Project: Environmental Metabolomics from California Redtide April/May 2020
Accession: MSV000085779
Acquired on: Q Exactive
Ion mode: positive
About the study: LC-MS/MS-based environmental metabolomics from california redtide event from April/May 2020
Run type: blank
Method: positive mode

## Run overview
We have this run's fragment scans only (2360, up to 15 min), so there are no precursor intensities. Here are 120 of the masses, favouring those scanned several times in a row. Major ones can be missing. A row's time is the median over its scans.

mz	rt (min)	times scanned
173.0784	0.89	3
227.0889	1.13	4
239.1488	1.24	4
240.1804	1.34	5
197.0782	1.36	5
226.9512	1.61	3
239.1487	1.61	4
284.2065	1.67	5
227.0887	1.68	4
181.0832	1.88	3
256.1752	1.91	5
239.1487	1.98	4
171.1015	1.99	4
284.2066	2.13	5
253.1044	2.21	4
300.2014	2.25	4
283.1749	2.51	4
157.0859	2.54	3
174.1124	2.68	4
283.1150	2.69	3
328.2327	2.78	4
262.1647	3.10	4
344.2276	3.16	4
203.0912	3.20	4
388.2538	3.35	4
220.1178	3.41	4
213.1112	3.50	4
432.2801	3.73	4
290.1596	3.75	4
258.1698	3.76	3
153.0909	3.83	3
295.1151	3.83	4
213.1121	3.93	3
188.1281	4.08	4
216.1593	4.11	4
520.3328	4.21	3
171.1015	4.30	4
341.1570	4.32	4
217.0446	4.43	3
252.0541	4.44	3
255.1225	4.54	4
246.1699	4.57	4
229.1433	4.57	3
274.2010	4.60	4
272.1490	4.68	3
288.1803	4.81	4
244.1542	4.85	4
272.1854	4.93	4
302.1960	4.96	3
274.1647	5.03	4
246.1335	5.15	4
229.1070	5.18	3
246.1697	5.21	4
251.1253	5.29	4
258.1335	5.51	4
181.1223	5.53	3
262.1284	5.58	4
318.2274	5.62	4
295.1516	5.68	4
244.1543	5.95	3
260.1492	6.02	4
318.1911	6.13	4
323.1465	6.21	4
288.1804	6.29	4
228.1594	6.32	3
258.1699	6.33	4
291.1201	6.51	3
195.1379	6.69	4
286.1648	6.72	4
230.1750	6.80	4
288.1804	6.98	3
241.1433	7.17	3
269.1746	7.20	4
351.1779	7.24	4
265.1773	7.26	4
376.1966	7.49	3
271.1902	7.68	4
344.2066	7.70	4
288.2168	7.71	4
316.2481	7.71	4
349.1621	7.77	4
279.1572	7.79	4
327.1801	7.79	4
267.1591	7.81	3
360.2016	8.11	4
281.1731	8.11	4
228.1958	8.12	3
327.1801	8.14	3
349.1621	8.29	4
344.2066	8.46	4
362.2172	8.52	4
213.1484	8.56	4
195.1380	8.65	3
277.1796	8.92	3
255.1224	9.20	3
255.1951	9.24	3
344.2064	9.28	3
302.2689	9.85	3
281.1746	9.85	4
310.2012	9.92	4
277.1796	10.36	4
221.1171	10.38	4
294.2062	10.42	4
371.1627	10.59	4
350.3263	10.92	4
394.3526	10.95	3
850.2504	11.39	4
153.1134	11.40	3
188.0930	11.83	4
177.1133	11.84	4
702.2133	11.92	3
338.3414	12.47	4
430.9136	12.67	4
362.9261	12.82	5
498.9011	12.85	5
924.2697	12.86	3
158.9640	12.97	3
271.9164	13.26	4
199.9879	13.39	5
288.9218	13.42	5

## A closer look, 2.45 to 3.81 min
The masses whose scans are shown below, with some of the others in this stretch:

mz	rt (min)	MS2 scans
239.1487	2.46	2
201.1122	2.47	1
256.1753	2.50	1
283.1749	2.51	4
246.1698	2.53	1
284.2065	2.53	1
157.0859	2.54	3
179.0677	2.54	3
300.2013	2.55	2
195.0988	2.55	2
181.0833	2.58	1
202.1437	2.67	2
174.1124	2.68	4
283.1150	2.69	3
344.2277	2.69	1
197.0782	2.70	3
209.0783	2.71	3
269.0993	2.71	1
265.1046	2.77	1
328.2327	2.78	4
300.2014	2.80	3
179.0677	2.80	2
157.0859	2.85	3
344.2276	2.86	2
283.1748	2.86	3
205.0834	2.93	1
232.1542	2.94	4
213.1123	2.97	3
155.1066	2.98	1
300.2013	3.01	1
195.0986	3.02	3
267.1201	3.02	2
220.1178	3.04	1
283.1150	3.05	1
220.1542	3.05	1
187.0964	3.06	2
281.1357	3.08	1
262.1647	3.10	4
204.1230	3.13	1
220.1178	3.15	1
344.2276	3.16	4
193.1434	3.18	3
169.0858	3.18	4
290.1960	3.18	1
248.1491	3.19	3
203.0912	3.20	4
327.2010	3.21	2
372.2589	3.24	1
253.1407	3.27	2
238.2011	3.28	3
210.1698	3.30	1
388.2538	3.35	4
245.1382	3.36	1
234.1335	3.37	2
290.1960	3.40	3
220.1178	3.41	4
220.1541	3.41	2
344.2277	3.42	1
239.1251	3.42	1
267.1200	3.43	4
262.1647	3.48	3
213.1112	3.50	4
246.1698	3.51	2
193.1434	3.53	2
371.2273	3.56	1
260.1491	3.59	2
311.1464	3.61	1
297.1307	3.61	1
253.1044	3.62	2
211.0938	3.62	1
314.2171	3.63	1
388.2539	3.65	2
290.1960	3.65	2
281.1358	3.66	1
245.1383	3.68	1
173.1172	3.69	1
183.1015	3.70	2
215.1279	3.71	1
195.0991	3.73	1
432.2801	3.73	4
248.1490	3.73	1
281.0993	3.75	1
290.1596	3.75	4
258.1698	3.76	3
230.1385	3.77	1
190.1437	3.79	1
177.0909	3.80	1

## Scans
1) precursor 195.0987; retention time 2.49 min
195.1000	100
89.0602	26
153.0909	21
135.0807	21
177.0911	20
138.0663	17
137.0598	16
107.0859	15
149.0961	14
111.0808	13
Tentative composition C9H16NaO3+.
Peaks: 89.0602 C4H9O2+; 107.0859 C8H11+; 111.0808 C7H11O+ (loss of C2H5NaO2); 135.0807 C9H11O+; 153.0909 C9H13O2+; 195.1000 precursor

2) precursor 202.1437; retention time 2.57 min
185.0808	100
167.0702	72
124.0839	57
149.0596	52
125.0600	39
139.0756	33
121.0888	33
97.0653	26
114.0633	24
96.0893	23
Composition C10H20NO3+; not identified further. Much of the strong signal is not assigned to this ion.

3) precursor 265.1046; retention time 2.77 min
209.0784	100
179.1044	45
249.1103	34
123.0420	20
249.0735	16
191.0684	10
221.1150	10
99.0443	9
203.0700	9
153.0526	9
Tentative composition C12H18NaO5+.
Peaks: 99.0443 C5H7O2+; 123.0420 C5H8NaO2+; 153.0526 C6H10NaO3+; 179.1044 C9H16NaO2+ (loss of C3H2O3); 191.0684 C9H12NaO3+ (loss of C3H6O2); 209.0784 C9H14NaO4+ (loss of C3H4O); 221.1150 C11H18NaO3+ (loss of CO2); 249.0735 C11H14NaO5+ (loss of CH4)

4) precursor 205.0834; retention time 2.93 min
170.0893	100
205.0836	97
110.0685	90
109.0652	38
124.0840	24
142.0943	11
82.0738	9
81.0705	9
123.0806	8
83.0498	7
Composition C10H14NaO3+; not identified further. This ion alone may not settle the call. Much of the strong signal is not assigned to this ion.

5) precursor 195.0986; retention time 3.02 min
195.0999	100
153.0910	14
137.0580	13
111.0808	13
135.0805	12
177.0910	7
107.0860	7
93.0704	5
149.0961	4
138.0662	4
Tentative composition C9H16NaO3+. This spectrum alone may not be enough to confirm it.
Peaks: 93.0704 C7H9+; 107.0860 C8H11+; 111.0808 C7H11O+ (loss of C2H5NaO2); 135.0805 C9H11O+; 137.0580 C6H10NaO2+ (loss of C3H6O); 153.0910 C9H13O2+; 195.0999 precursor

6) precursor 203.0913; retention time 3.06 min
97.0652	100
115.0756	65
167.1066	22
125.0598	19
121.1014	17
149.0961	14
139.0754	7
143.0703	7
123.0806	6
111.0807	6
Composition C9H15O5+; not identified further.
Peaks: 97.0652 C6H9O+; 111.0807 C7H11O+ (loss of C2H4O4); 115.0756 C6H11O2+ (loss of C3H4O3); 125.0598 C7H9O2+ (loss of C2H6O3); 139.0754 C8H11O2+ (loss of CH2O2 + H2O); 143.0703 C7H11O3+ (loss of C2H4O2)

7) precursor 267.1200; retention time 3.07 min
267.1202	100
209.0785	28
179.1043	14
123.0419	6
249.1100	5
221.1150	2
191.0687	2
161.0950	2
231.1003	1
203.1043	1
C12H20NaO5+; most likely C12H20O5 as [M+Na]+. No structure assigned.
Peaks: 123.0419 C5H8NaO2+; 161.0950 C9H14NaO+; 179.1043 C9H16NaO2+ (loss of C3H4O3); 191.0687 C9H12NaO3+ (loss of C3H8O2); 209.0785 C9H14NaO4+ (loss of C3H6O); 221.1150 C11H18NaO3+ (loss of CH2O2); 249.1100 C12H18NaO4+ (loss of H2O); 267.1202 precursor

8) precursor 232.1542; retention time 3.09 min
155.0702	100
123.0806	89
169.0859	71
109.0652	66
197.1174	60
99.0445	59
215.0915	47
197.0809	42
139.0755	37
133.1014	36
Composition C11H22NO4+; not identified further.
Peaks: 99.0445 C5H7O2+; 109.0652 C7H9O+; 133.1014 C10H13+; 139.0755 C8H11O2+; 155.0702 C8H11O3+; 169.0859 C9H13O3+; 197.1174 C11H17O3+ (loss of H2O + NH3)

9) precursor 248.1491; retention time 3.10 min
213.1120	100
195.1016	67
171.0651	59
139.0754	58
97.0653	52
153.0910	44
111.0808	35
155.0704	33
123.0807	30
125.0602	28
Composition C11H22NO5+; not identified further.
Peaks: 97.0653 C6H9O+; 111.0808 C7H11O+; 125.0602 C7H9O2+; 139.0754 C8H11O2+; 153.0910 C9H13O2+; 155.0704 C8H11O3+; 171.0651 C8H11O4+; 195.1016 C11H15O3+ (loss of 2 H2O + NH3); 213.1120 C11H17O4+ (loss of H2O + NH3)

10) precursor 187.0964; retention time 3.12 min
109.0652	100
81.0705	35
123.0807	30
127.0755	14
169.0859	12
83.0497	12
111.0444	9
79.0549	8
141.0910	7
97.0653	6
Composition C9H15O4+; not identified further.
Peaks: 79.0549 C6H7+; 81.0705 C6H9+; 83.0497 C5H7O+; 97.0653 C6H9O+ (loss of C3H6O3); 109.0652 C7H9O+ (loss of C2H6O3); 111.0444 C6H7O2+ (loss of C3H8O2); 127.0755 C7H11O2+ (loss of C2H4O2); 141.0910 C8H13O2+ (loss of CH2O2); 169.0859 C9H13O3+ (loss of H2O)

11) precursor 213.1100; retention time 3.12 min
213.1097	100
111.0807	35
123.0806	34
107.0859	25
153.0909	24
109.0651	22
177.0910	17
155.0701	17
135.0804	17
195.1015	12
Tentative formulas, best first: C9H18NaO4+, score 0.13. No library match.

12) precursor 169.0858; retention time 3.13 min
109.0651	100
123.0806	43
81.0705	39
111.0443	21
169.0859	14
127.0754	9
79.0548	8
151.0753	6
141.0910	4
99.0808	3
Composition C9H13O3+; not identified further.
Peaks: 79.0548 C6H7+ (loss of C3H6O3); 81.0705 C6H9+ (loss of C3H4O3); 109.0651 C7H9O+ (loss of C2H4O2); 111.0443 C6H7O2+ (loss of C3H6O); 127.0754 C7H11O2+ (loss of C2H2O); 141.0910 C8H13O2+ (loss of CO); 151.0753 C9H11O2+ (loss of H2O); 169.0859 precursor

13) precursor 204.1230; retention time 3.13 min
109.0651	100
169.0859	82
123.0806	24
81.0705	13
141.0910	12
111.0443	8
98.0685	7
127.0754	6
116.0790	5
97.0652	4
Composition C9H18NO4+; not identified further. Class: Lactones.
Peaks: 81.0705 C6H9+; 97.0652 C6H9O+; 109.0651 C7H9O+; 111.0443 C6H7O2+; 127.0754 C7H11O2+ (loss of C2H7NO2); 141.0910 C8H13O2+ (loss of CH5NO2); 169.0859 C9H13O3+ (loss of H2O + NH3)

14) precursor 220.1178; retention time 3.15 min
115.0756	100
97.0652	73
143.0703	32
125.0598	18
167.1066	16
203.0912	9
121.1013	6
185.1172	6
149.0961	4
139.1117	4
C9H18NO5+; most likely C9H14O5 as [M+NH4]+. No structure assigned.
Peaks: 97.0652 C6H9O+; 115.0756 C6H11O2+; 125.0598 C7H9O2+; 143.0703 C7H11O3+ (loss of C2H7NO2); 203.0912 C9H15O5+ (loss of NH3)

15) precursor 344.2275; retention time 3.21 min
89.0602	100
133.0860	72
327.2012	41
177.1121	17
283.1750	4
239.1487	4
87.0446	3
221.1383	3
[M+NH4]+ of C14H30O8, probably heptaethylene glycol, OCCOCCOCCOCCOCCOCCOCCO. Class: Organooxygen compounds.
Ranked candidates for C14H30O8 [M+NH4]+: heptaethylene glycol, OCCOCCOCCOCCOCCOCCOCCO (0.86); not listed (0.14)
Peaks: 89.0602 C4H9O2+ (piece *CCOCCO); 133.0860 C6H13O3+ (piece *CCOCCOCCO); 177.1121 C8H17O4+ (piece *CCOCCOCCOCCO); 327.2012 C14H31O8+ (loss of NH3)

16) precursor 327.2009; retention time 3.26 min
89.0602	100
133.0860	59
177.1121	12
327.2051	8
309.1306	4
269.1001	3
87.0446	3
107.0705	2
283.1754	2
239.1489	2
Elutes with scan 15, and together they fit one molecule, C14H30O8, as [M+NH4]+ there and [M+H]+ here. That would make the ion C14H31O8+.
Peaks: 89.0602 C4H9O2+; 133.0860 C6H13O3+; 177.1121 C8H17O4+; 327.2051 precursor

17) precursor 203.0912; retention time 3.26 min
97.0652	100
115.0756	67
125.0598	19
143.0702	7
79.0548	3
Comes out with scan 14, and together they fit one molecule, C9H14O5, as [M+NH4]+ there and [M+H]+ here. So this ion is probably C9H15O5+.
Peaks: 97.0652 C6H9O+; 115.0756 C6H11O2+ (loss of C3H4O3); 125.0598 C7H9O2+ (loss of C2H6O3); 143.0702 C7H11O3+ (loss of C2H4O2)

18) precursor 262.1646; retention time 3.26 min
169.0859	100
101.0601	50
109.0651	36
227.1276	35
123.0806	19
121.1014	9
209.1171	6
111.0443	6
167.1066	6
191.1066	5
C12H24NO5+; most likely C12H20O5 as [M+NH4]+. No structure assigned.
Peaks: 101.0601 C5H9O2+; 109.0651 C7H9O+; 111.0443 C6H7O2+; 167.1066 C10H15O2+; 169.0859 C9H13O3+; 191.1066 C12H15O2+; 209.1171 C12H17O3+ (loss of 2 H2O + NH3); 227.1276 C12H19O4+ (loss of H2O + NH3)

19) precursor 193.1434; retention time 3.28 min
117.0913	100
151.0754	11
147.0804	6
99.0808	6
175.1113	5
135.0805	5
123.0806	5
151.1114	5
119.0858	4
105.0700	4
C9H21O4+; most likely C9H20O4 as [M+H]+. No structure assigned. Class: Organooxygen compounds.
Peaks: 99.0808 C6H11O+; 105.0700 C8H9+; 117.0913 C6H13O2+ (loss of C3H8O2)

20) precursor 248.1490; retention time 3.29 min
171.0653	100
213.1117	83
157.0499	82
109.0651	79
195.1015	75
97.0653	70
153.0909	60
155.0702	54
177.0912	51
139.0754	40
C11H22NO5+; most likely C11H18O5 as [M+NH4]+. No structure assigned.
Peaks: 97.0653 C6H9O+; 109.0651 C7H9O+; 139.0754 C8H11O2+; 153.0909 C9H13O2+; 155.0702 C8H11O3+; 171.0653 C8H11O4+; 177.0912 C11H13O2+; 195.1015 C11H15O3+ (loss of 2 H2O + NH3)

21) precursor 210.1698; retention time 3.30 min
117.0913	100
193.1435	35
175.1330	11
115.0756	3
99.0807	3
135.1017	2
C9H24NO4+; most likely C9H20O4 as [M+NH4]+. No structure assigned. Class: Organooxygen compounds.
Ranked candidates for C9H20O4 [M+NH4]+: 1-[2-(2-hydroxypropoxy)propoxy]propan-2-ol, CC(O)COCC(C)OCC(C)O (0.12); 3-[3-(3-hydroxypropoxy)propoxy]propan-1-ol, OCCCOCCCOCCCO (0.08); not listed (0.80)
Peaks: 117.0913 C6H13O2+; 175.1330 C9H19O3+ (loss of H2O + NH3); 193.1435 C9H21O4+ (loss of NH3)

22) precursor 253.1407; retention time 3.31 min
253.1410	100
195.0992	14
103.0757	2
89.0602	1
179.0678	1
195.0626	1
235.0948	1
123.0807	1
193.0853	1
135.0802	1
C12H22NaO4+; most likely C12H22O4 as [M+Na]+. No structure assigned.
Peaks: 89.0602 C4H9O2+; 103.0757 C5H11O2+; 135.0802 C9H11O+; 179.0678 C8H12NaO3+ (loss of C4H10O); 195.0626 C8H12NaO4+ (loss of C4H10); 195.0992 C9H16NaO3+ (loss of C3H6O); 253.1410 precursor

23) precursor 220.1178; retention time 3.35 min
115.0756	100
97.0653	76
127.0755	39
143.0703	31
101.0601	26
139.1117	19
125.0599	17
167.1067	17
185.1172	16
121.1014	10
Composition C9H18NO5+; not identified further.
Peaks: 97.0653 C6H9O+; 101.0601 C5H9O2+; 115.0756 C6H11O2+; 125.0599 C7H9O2+; 127.0755 C7H11O2+ (loss of C2H7NO3); 143.0703 C7H11O3+ (loss of C2H7NO2)

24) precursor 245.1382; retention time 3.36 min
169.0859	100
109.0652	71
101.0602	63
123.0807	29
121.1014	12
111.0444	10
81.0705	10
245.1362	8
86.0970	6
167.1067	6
Composition C12H21O5+; not identified further.
Peaks: 81.0705 C6H9+; 101.0602 C5H9O2+; 109.0652 C7H9O+; 111.0444 C6H7O2+; 167.1067 C10H15O2+ (loss of C2H6O3); 169.0859 C9H13O3+ (loss of C3H8O2)

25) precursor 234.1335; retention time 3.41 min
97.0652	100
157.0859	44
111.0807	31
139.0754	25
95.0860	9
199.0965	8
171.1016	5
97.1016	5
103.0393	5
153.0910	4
Composition C10H20NO5+; not identified further. Class: Lactones.
Peaks: 95.0860 C7H11+; 97.0652 C6H9O+; 97.1016 C7H13+; 103.0393 C4H7O3+; 111.0807 C7H11O+; 139.0754 C8H11O2+; 153.0910 C9H13O2+; 157.0859 C8H13O3+ (loss of C2H7NO2); 171.1016 C9H15O3+ (loss of CH5NO2); 199.0965 C10H15O4+ (loss of H2O + NH3)

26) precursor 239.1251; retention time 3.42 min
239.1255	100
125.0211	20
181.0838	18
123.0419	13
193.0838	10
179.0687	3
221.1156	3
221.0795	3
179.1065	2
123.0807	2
C11H20NaO4+; most likely C11H20O4 as [M+Na]+. No structure assigned.
Peaks: 123.0419 C5H8NaO2+; 125.0211 C4H6NaO3+; 179.0687 C8H12NaO3+ (loss of C3H8O); 179.1065 C11H15O2+; 181.0838 C8H14NaO3+ (loss of C3H6O); 193.0838 C9H14NaO3+ (loss of C2H6O); 221.1156 C11H18NaO3+ (loss of H2O); 239.1255 precursor

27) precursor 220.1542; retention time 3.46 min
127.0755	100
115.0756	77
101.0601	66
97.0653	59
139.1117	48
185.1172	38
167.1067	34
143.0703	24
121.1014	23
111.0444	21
C10H22NO4+; most likely C10H18O4 as [M+NH4]+. No structure assigned.
Peaks: 97.0653 C6H9O+; 101.0601 C5H9O2+; 111.0444 C6H7O2+; 115.0756 C6H11O2+; 127.0755 C7H11O2+; 139.1117 C9H15O+; 143.0703 C7H11O3+; 167.1067 C10H15O2+ (loss of 2 H2O + NH3); 185.1172 C10H17O3+ (loss of H2O + NH3)

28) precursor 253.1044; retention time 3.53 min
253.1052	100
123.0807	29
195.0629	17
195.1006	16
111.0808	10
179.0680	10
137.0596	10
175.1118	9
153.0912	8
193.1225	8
C11H18NaO5+; most likely C11H18O5 as [M+Na]+. No structure assigned.
Peaks: 111.0808 C7H11O+; 137.0596 C8H9O2+; 153.0912 C9H13O2+; 179.0680 C8H12NaO3+ (loss of C3H6O2); 195.0629 C8H12NaO4+ (loss of C3H6O); 195.1006 C9H16NaO3+ (loss of C2H2O2); 253.1052 precursor

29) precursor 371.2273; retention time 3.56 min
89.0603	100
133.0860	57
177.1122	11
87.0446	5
Composition C16H35O9+; not identified further. Class: Organooxygen compounds.
Peaks: 87.0446 C4H7O2+; 89.0603 C4H9O2+; 133.0860 C6H13O3+; 177.1122 C8H17O4+

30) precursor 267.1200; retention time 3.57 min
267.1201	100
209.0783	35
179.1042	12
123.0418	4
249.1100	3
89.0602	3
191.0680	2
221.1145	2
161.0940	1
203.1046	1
C12H20NaO5+; most likely C12H20O5 as [M+Na]+. No structure assigned.
Peaks: 89.0602 C4H9O2+; 123.0418 C5H8NaO2+; 179.1042 C9H16NaO2+ (loss of C3H4O3); 191.0680 C9H12NaO3+ (loss of C3H8O2); 209.0783 C9H14NaO4+ (loss of C3H6O); 249.1100 C12H18NaO4+ (loss of H2O); 267.1201 precursor

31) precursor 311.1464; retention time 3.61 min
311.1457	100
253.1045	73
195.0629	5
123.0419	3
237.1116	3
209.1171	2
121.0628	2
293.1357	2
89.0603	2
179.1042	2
C14H24NaO6+; most likely C14H24O6 as [M+Na]+. No structure assigned.
Peaks: 123.0419 C5H8NaO2+; 195.0629 C8H12NaO4+; 253.1045 C11H18NaO5+ (loss of C3H6O); 311.1457 precursor

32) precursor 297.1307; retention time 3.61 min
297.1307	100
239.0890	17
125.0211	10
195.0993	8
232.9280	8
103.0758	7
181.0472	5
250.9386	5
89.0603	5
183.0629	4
C13H22NaO6+; most likely C13H22O6 as [M+Na]+. No structure assigned.
Peaks: 89.0603 C4H9O2+; 103.0758 C5H11O2+; 125.0211 C4H6NaO3+; 181.0472 C7H10NaO4+; 183.0629 C7H12NaO4+; 195.0993 C9H16NaO3+; 239.0890 C10H16NaO5+ (loss of C3H6O); 297.1307 precursor

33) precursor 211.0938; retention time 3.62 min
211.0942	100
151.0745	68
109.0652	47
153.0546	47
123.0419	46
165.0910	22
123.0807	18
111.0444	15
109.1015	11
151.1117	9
Tentative composition C9H16NaO4+. This spectrum alone may not be enough to confirm it.

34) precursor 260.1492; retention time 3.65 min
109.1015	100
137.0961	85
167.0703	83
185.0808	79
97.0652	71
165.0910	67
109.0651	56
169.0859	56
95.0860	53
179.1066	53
Composition C12H22NO5+; not identified further.
Peaks: 95.0860 C7H11+; 97.0652 C6H9O+; 109.0651 C7H9O+; 109.1015 C8H13+; 165.0910 C10H13O2+; 167.0703 C9H11O3+; 169.0859 C9H13O3+ (loss of C3H9NO2); 179.1066 C11H15O2+; 185.0808 C9H13O4+ (loss of C3H9NO)

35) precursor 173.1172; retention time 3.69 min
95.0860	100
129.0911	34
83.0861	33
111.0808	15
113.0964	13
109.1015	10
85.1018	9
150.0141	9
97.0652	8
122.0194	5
Composition C9H17O3+; not identified further.
Peaks: 83.0861 C6H11+ (loss of C3H6O3); 85.1018 C6H13+ (loss of C3H4O3); 95.0860 C7H11+ (loss of C2H6O3); 97.0652 C6H9O+ (loss of C3H8O2); 109.1015 C8H13+ (loss of CH2O2 + H2O); 111.0808 C7H11O+ (loss of C2H6O2); 113.0964 C7H13O+ (loss of C2H4O2); 129.0911 C7H13O2+ (loss of C2H4O)

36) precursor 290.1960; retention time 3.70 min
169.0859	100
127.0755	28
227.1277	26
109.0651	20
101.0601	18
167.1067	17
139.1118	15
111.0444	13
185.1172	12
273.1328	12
Tentative composition C14H28NO5+.
Peaks: 101.0601 C5H9O2+; 109.0651 C7H9O+; 111.0444 C6H7O2+; 127.0755 C7H11O2+; 139.1118 C9H15O+; 185.1172 C10H17O3+; 227.1277 C12H19O4+

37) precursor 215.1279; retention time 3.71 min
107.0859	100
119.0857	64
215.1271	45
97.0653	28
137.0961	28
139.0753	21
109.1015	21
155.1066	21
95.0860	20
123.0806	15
Composition C11H19O4+; not identified further.
Peaks: 95.0860 C7H11+; 97.0653 C6H9O+; 107.0859 C8H11+; 109.1015 C8H13+; 119.0857 C9H11+; 139.0753 C8H11O2+ (loss of C3H8O2); 155.1066 C9H15O2+ (loss of C2H4O2); 215.1271 precursor

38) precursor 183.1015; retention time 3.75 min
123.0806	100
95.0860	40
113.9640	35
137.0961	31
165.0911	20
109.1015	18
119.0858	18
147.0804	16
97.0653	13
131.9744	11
C10H15O3+; most likely C10H14O3 as [M+H]+. No structure assigned.
Peaks: 95.0860 C7H11+ (loss of C3H4O3); 97.0653 C6H9O+ (loss of C4H6O2); 109.1015 C8H13+ (loss of C2H2O3); 119.0858 C9H11+ (loss of CH2O2 + H2O); 147.0804 C10H11O+ (loss of 2 H2O); 165.0911 C10H13O2+ (loss of H2O)

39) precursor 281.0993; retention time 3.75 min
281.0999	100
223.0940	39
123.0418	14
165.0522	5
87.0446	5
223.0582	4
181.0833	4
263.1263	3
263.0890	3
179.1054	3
C12H18NaO6+; most likely C12H18O6 as [M+Na]+. No structure assigned.
Peaks: 87.0446 C4H7O2+; 123.0418 C5H8NaO2+; 165.0522 C7H10NaO3+; 179.1054 C9H16NaO2+; 181.0833 C8H14NaO3+; 223.0582 C9H12NaO5+ (loss of C3H6O); 223.0940 C10H16NaO4+ (loss of C2H2O2); 263.0890 C12H16NaO5+ (loss of H2O); 281.0999 precursor

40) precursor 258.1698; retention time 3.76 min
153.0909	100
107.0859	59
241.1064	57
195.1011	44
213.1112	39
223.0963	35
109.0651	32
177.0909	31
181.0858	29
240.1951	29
C13H24NO4+; most likely C13H20O4 as [M+NH4]+. No structure assigned.
Peaks: 107.0859 C8H11+; 109.0651 C7H9O+; 153.0909 C9H13O2+; 177.0909 C11H13O2+; 181.0858 C10H13O3+

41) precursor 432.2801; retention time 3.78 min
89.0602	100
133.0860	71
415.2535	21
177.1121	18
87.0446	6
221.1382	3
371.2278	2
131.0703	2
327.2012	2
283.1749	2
[M+NH4]+ of C18H38O10; best candidate, uncertain: Nonaethylene glycol, OCCOCCOCCOCCOCCOCCOCCOCCOCCO. Class: Organooxygen compounds.
Ranked candidates for C18H38O10 [M+NH4]+: Nonaethylene glycol, OCCOCCOCCOCCOCCOCCOCCOCCOCCO (0.56); not listed (0.44)
Peaks: 87.0446 C4H7O2+; 89.0602 C4H9O2+; 133.0860 C6H13O3+; 177.1121 C8H17O4+

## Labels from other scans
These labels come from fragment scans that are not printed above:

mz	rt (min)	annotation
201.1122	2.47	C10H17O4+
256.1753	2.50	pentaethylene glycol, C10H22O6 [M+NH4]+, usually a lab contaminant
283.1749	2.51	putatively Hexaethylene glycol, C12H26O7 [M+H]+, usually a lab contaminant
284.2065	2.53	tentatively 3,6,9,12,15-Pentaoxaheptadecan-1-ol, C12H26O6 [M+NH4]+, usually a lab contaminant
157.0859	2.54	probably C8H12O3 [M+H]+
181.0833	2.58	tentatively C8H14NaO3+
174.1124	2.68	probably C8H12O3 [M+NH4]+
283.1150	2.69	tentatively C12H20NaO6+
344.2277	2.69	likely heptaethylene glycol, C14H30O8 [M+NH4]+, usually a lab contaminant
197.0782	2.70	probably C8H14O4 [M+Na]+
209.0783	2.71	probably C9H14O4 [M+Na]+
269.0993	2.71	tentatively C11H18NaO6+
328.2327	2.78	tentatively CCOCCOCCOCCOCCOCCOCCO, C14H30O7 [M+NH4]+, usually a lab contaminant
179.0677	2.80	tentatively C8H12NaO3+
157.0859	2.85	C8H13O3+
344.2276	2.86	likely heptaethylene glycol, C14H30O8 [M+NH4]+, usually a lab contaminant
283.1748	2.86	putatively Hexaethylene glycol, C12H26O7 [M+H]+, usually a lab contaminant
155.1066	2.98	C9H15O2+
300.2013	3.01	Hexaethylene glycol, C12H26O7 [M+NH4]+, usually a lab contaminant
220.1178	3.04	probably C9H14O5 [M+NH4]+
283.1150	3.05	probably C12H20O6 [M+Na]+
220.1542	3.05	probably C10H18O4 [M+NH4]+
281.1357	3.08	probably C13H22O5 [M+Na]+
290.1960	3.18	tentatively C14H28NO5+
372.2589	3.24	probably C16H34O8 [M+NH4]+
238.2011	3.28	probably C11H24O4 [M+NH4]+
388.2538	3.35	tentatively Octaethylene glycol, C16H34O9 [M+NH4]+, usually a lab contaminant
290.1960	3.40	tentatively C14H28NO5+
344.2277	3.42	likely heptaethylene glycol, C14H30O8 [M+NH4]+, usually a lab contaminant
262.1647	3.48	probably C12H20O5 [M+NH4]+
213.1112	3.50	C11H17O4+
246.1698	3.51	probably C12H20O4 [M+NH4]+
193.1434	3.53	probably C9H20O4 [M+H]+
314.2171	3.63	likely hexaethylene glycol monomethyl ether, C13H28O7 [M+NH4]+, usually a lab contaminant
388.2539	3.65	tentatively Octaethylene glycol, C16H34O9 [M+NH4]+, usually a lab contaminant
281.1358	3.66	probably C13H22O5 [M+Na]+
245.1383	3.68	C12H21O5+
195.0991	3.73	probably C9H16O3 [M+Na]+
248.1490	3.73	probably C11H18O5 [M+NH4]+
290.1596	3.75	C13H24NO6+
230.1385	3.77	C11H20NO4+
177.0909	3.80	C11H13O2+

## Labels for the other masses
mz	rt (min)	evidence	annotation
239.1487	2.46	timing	probably [M+H]+ of the molecule that gives 256.1753 (pentaethylene glycol), usually a lab contaminant
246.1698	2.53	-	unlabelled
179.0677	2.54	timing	probably [M+Na]+ of the molecule that gives 157.0859 (C8H12O3)
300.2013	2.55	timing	probably [M+NH4]+ of the molecule that gives 283.1749 (putatively Hexaethylene glycol), usually a lab contaminant
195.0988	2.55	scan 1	tentatively C9H16NaO3+
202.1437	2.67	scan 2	probably C10H20NO3+ (the spectrum may be mixed)
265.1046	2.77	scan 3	tentatively C12H18NaO5+
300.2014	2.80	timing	probably [M+NH4]+ of the molecule that gives 283.1748 (putatively Hexaethylene glycol), usually a lab contaminant
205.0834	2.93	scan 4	probably C10H14NaO3+ (the spectrum may be mixed)
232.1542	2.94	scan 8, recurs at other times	C11H22NO4+ (perhaps background, or a peak's tail)
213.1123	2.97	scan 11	unlabelled
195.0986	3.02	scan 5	tentatively C9H16NaO3+
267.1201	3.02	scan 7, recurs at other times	probably C12H20O5 [M+Na]+ (perhaps background, or a peak's tail)
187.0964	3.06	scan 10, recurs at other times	C9H15O4+ (perhaps background, or a peak's tail)
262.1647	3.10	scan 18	probably C12H20O5 [M+NH4]+
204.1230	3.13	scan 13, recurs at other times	C9H18NO4+ (perhaps background, or a peak's tail)
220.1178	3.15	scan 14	probably C9H14O5 [M+NH4]+
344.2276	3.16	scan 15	likely heptaethylene glycol, C14H30O8 [M+NH4]+, usually a lab contaminant
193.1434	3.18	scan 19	probably C9H20O4 [M+H]+
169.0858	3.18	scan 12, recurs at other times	C9H13O3+ (perhaps background, or a peak's tail)
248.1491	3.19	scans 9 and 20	probably C11H18O5 [M+NH4]+
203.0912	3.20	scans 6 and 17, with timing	probably [M+H]+ of the molecule that gives 220.1178 (C9H14O5)
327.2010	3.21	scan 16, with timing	probably [M+H]+ of the molecule that gives 344.2276 (likely heptaethylene glycol), usually a lab contaminant
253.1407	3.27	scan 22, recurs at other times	probably C12H22O4 [M+Na]+ (perhaps background, or a peak's tail)
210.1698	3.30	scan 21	probably C9H20O4 [M+NH4]+
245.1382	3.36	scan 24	C12H21O5+
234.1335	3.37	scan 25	C10H20NO5+
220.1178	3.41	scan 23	C9H18NO5+
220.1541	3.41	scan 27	probably C10H18O4 [M+NH4]+
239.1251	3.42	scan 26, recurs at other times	probably C11H20O4 [M+Na]+ (perhaps background, or a peak's tail)
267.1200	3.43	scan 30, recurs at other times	probably C12H20O5 [M+Na]+ (perhaps background, or a peak's tail)
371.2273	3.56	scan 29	C16H35O9+
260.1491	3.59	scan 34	C12H22NO5+
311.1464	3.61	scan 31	probably C14H24O6 [M+Na]+
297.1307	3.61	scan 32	probably C13H22O6 [M+Na]+
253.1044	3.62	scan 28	probably C11H18O5 [M+Na]+
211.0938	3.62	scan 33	tentatively C9H16NaO4+
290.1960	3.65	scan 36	tentatively C14H28NO5+
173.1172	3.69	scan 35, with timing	probably [M+H]+ of the molecule that gives 195.0991 (C9H16O3)
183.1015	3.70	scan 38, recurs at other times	probably C10H14O3 [M+H]+ (perhaps background, or a peak's tail)
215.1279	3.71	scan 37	C11H19O4+
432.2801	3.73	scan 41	tentatively Nonaethylene glycol, C18H38O10 [M+NH4]+, usually a lab contaminant
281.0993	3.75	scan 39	probably C12H18O6 [M+Na]+
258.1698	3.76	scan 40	probably C13H20O4 [M+NH4]+
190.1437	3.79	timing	probably [M+NH4]+ of the molecule that gives 195.0991 (C9H16O3)

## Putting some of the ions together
- At 2.50 min, 2 masses probably come from one molecule, pentaethylene glycol (C10H22O6), usually a lab contaminant: 256.1753 [M+NH4]+ and 239.1487 [M+H]+.
- At 2.51 min, 2 masses probably come from one molecule, putatively Hexaethylene glycol (C12H26O7), usually a lab contaminant: 283.1749 [M+H]+ and 300.2013 [M+NH4]+.
- At 2.54 min, 2 masses probably come from one molecule, C8H12O3: 157.0859 [M+H]+ and 179.0677 [M+Na]+.
- At 2.86 min, 2 masses probably come from one molecule, putatively Hexaethylene glycol (C12H26O7), usually a lab contaminant: 283.1748 [M+H]+ and 300.2014 [M+NH4]+.
- At 3.15 min, 2 masses probably come from one molecule, C9H14O5: 220.1178 [M+NH4]+ and 203.0912 [M+H]+.
- At 3.16 min, 2 masses probably come from one molecule, likely heptaethylene glycol (C14H30O8), usually a lab contaminant: 344.2276 [M+NH4]+ and 327.2010 [M+H]+.
- At 3.73 min, 3 masses probably come from one molecule, C9H16O3: 195.0991 [M+Na]+, 173.1172 [M+H]+ and 190.1437 [M+NH4]+.